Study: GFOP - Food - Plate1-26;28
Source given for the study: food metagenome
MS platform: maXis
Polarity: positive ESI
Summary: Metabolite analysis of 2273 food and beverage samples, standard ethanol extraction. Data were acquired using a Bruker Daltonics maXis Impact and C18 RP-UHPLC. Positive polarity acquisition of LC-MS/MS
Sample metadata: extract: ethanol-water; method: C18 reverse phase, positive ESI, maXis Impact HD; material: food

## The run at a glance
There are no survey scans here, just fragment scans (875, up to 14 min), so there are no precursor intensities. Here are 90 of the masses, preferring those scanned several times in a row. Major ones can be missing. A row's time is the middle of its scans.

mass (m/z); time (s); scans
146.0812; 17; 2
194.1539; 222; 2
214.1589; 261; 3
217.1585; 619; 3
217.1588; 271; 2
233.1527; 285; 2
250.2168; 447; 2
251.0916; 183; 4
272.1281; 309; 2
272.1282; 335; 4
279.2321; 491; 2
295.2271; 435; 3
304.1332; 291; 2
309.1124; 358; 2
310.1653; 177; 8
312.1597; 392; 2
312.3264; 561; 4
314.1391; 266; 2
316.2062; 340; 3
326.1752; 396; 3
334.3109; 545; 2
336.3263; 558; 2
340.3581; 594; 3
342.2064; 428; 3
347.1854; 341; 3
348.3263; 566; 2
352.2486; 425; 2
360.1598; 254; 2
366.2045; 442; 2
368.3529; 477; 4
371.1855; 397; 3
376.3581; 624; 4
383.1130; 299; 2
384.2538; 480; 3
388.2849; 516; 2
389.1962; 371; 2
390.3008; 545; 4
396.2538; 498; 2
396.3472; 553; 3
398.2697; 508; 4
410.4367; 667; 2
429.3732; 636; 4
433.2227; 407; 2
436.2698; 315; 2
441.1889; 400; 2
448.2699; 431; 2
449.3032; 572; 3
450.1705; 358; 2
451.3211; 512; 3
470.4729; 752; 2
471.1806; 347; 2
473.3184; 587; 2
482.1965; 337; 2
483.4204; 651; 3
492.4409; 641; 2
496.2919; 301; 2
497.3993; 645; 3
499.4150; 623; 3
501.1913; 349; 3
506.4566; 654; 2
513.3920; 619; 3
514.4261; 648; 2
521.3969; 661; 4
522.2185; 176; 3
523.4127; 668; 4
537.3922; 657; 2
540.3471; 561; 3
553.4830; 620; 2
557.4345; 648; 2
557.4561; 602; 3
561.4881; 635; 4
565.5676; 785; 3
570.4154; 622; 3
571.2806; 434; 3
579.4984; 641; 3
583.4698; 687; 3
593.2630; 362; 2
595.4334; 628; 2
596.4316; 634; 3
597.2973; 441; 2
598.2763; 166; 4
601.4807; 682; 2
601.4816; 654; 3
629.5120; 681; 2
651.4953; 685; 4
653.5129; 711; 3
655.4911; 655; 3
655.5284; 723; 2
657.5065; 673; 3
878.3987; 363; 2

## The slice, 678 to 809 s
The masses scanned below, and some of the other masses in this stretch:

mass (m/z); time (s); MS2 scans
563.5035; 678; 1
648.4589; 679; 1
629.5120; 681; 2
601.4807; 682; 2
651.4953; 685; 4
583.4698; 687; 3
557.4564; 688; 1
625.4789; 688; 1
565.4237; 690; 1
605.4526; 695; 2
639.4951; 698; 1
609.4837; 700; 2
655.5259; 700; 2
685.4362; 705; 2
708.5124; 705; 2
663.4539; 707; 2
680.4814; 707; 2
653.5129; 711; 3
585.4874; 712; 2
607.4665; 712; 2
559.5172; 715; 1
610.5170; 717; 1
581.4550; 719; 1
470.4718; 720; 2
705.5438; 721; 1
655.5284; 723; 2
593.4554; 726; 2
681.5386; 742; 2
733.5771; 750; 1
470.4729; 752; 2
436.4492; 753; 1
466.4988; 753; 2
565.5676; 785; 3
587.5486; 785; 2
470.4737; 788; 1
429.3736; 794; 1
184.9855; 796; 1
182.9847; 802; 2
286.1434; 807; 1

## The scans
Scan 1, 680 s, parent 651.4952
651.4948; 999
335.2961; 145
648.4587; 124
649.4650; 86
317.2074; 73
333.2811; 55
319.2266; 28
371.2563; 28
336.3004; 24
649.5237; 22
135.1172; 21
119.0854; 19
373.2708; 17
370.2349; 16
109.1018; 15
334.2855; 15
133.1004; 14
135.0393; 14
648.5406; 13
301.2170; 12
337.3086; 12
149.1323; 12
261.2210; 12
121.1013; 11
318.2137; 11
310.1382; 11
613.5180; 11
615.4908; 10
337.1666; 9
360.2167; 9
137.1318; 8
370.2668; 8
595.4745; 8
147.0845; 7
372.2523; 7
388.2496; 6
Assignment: Low-mass fragments fit 149.1323 C11H17+, 137.1318 C10H17+, 135.1172 C10H15+, 121.1013 C9H13+, 119.0854 C9H11+. No formula scored well. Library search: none.

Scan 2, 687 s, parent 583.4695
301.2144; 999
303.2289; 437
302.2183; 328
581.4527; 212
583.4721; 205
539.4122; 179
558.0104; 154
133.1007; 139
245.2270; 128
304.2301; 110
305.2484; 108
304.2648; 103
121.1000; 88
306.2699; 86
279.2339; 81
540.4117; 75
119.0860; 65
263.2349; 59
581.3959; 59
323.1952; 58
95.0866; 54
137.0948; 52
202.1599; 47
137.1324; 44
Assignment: Ion formula probably C36H64NaO4+. This scan alone may not settle the call.
Peak assignments:
- 583.4721: precursor
- 305.2484: C20H33O2+
- 303.2289: C18H32NaO2+
- 301.2144: C18H30NaO2+
- 263.2349: C16H32NaO+
- 245.2270: C18H29+
- 137.1324: C10H17+
- 133.1007: C10H13+
- 119.0860: C9H11+

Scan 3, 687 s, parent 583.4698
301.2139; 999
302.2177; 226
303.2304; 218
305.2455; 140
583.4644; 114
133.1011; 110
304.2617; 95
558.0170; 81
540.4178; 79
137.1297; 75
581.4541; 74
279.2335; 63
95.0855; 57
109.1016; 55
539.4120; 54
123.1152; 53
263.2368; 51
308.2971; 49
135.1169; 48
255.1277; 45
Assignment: C36H64NaO4+; most likely C36H64O4 as [M+Na]+. No structure assigned.
Peak assignments:
- 583.4644: precursor
- 305.2455: C18H34NaO2+
- 303.2304: C18H32NaO2+
- 301.2139: C18H30NaO2+
- 263.2368: C18H31O+
- 135.1169: C10H15+
- 133.1011: C10H13+
- 109.1016: C8H13+
- 95.0855: C7H11+
Structure candidates for C36H64O4 [M+Na]+, most likely first:
- FAHFA 18:1/18:2, CCCCCC=CCC=CC(CCCCCCC(=O)O)OC(=O)CCCCCCCC=CCCCCCCCC: 0.17
- CCCCCC=CCC=CCC=CCCCCC(=O)OC(CCCCCC)CCCCCCCCCCC(=O)O: 0.11
- not listed: 0.72

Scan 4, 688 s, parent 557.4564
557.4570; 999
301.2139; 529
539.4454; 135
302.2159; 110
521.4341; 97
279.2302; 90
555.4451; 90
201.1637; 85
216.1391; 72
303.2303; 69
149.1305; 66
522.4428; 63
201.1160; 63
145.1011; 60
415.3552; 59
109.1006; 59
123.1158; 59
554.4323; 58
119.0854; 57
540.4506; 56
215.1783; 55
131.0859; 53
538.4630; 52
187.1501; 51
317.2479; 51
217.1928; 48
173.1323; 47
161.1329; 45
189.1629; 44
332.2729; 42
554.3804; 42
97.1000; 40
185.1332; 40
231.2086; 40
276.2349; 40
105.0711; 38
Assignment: Ion formula probably C36H61O4+.

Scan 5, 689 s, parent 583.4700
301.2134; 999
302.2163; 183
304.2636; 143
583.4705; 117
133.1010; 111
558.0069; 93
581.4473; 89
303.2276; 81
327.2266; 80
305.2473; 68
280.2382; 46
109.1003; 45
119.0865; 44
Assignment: Ion formula probably C36H64NaO4+.
Peak assignments:
- 583.4705: precursor
- 305.2473: C20H33O2+
- 301.2134: C18H30NaO2+
- 133.1010: C10H13+
- 109.1003: C8H13+

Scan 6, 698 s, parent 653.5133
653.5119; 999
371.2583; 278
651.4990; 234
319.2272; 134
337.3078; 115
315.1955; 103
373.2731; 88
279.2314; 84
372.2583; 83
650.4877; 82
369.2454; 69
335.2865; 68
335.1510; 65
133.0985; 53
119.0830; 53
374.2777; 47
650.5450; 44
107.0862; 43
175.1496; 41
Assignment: Formula candidates: C39H71N2NaO2P+, score 0.24. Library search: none.

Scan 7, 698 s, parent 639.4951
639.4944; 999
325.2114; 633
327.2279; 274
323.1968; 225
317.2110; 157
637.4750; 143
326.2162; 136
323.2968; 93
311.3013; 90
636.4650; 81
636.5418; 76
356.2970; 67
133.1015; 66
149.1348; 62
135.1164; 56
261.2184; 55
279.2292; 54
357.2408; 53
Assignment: Ion formula probably C36H67N2O7+.
Peak assignments:
- 639.4944: precursor
- 327.2279: C17H31N2O4+
- 325.2114: C17H29N2O4+
- 323.1968: C17H27N2O4+
- 317.2110: C20H29O3+
- 135.1164: C10H15+
- 133.1015: C10H13+

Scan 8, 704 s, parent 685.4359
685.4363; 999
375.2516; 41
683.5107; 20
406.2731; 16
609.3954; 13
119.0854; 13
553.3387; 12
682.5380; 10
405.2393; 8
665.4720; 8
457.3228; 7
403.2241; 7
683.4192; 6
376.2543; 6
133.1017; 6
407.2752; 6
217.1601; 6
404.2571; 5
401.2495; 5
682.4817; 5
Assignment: Ion formula probably C42H63NaO4P+. Another ion of the same compound would help confirm this.

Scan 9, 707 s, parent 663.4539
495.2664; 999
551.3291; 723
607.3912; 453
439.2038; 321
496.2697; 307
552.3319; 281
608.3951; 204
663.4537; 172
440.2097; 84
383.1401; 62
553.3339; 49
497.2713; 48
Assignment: Putatively Tris(2,4-di-tert-butylphenyl)phosphate (C42H63O4P, [M+H]+): CC(C)(C)c1ccc(OP(=O)(Oc2ccc(C(C)(C)C)cc2C(C)(C)C)Oc2ccc(C(C)(C)C)cc2C(C)(C)C)c(C(C)(C)C)c1. Belongs to Organic acids and derivatives > Organic phosphoric acids and derivatives.
Peak assignments:
- 663.4537: precursor
- 607.3912: C38H56O4P+ loss of C4H8
- 551.3291: C34H48O4P+
- 495.2664: C30H40O4P+
- 439.2038: C26H32O4P+
- 383.1401: C22H24O4P+

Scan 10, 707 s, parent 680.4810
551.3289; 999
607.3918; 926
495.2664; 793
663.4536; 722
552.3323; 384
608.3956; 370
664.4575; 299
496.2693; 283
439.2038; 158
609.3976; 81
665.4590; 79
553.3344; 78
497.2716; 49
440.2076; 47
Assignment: Appears at about the same time as scan 9, and the two masses fit one molecule, C42H63O4P, as [M+H]+ there and [M+NH4]+ here. Likely Tris(2,4-di-tert-butylphenyl)phosphate, CC(C)(C)c1ccc(OP(=O)(Oc2ccc(C(C)(C)C)cc2C(C)(C)C)Oc2ccc(C(C)(C)C)cc2C(C)(C)C)c(C(C)(C)C)c1 (C42H63O4P, [M+NH4]+). Likely class: Organic phosphoric acids and derivatives.
Peak assignments:
- 663.4536: C42H64O4P+ loss of NH3
- 607.3918: C38H56O4P+ loss of C4H11N
- 551.3289: C34H48O4P+
- 495.2664: C30H40O4P+
- 439.2038: C26H32O4P+
Structure candidates for C42H63O4P [M+NH4]+, most likely first:
- Tris(2,4-di-tert-butylphenyl)phosphate, CC(C)(C)c1ccc(OP(=O)(Oc2ccc(C(C)(C)C)cc2C(C)(C)C)Oc2ccc(C(C)(C)C)cc2C(C)(C)C)c(C(C)(C)C)c1: 0.80
- not listed: 0.20

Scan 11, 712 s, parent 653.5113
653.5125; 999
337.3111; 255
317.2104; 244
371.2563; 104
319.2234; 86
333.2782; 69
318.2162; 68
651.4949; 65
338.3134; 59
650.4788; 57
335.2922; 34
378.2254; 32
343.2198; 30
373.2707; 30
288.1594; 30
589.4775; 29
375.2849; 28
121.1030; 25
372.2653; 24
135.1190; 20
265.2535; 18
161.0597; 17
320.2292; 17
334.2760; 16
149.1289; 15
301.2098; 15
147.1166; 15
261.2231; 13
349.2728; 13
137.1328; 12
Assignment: Low-mass fragments fit 149.1289 C6H17N2O2+, 147.1166 C11H15+. No formula scored well. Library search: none.

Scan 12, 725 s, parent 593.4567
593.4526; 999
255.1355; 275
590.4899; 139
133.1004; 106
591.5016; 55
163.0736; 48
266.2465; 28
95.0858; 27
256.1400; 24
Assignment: Ion formula probably C34H64NaO6+. The selected precursor is its M+2 isotope peak.

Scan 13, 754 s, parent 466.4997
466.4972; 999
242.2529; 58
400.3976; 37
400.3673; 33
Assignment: Ion formula probably C31H64NO+. This scan alone may not settle the call.

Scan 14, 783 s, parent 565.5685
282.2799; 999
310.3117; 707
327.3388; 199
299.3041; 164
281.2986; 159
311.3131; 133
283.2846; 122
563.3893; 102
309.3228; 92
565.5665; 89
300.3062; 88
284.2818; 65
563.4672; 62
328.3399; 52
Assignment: Ion formula probably C36H73N2O2+. The call may need more than this one scan.

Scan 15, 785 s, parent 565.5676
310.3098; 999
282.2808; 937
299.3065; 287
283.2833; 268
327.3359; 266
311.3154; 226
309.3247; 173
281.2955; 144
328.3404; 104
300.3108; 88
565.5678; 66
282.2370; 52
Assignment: Ion formula probably C36H73N2O2+. The call may need more than this one scan.

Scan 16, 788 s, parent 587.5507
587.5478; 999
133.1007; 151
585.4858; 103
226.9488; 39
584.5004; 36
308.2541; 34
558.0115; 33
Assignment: Ion formula C36H72N2NaO2+; adduct and structure open. Another ion of the same compound would help confirm this.

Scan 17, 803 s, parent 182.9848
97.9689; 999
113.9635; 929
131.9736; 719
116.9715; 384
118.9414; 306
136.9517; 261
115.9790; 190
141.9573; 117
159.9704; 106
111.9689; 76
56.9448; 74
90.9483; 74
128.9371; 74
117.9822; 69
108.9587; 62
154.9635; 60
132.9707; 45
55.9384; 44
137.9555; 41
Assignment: Reads as inorganic or metal-containing ion.

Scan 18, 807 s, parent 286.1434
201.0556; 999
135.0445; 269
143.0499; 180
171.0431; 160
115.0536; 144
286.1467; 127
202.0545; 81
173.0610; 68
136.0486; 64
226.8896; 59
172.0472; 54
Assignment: [M+H]+ of Piperine (C17H19NO3); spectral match. C1CCCN(C(=O)C=CC=Cc2ccc3c(c2)OCO3)C1 A positional isomer or stereoisomer could give the same spectrum. (Alkaloids and derivatives).
Peak assignments:
- 286.1467: precursor
- 171.0431: C11H7O2+
- 143.0499: C10H7O+
- 135.0445: C8H7O2+
- 115.0536: C9H7+

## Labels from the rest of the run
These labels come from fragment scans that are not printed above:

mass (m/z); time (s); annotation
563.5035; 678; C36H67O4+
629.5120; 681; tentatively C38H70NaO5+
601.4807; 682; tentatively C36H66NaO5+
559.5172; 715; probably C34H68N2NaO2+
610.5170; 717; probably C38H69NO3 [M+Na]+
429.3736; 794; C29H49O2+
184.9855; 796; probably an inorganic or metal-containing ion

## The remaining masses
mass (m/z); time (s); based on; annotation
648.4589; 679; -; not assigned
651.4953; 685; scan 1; not assigned
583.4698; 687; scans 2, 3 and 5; probably C36H64O4 [M+Na]+
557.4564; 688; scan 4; tentatively C36H61O4+
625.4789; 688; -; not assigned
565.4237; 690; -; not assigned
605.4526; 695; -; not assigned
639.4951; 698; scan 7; tentatively C36H67N2O7+
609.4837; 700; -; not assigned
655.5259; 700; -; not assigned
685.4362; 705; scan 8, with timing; probably [M+Na]+ of the molecule that gives 663.4539 (putatively Tris(2,4-di-tert-butylphenyl)phosphate), usually a lab contaminant
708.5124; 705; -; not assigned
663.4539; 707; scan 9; putatively Tris(2,4-di-tert-butylphenyl)phosphate, C42H63O4P [M+H]+, usually a lab contaminant
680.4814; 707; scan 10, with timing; probably [M+NH4]+ of the molecule that gives 663.4539 (putatively Tris(2,4-di-tert-butylphenyl)phosphate), usually a lab contaminant
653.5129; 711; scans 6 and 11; not assigned
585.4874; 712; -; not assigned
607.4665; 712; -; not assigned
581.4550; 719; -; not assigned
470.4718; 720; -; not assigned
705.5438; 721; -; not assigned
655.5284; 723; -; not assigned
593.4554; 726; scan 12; perhaps an isotope peak of C34H64NaO6+
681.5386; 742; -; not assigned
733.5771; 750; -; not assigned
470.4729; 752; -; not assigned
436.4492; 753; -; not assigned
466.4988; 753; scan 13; tentatively C31H64NO+
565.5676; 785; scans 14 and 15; tentatively C36H73N2O2+
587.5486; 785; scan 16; probably C36H72N2NaO2+
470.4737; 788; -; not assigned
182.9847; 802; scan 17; probably an inorganic or metal-containing ion
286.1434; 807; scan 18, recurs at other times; putatively Piperine, C17H19NO3 [M+H]+ (perhaps background, or a peak's tail)

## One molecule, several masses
- At 707 s, 3 masses probably come from one molecule, putatively Tris(2,4-di-tert-butylphenyl)phosphate (C42H63O4P), usually a lab contaminant: 663.4539 [M+H]+, 685.4362 [M+Na]+ and 680.4814 [M+NH4]+.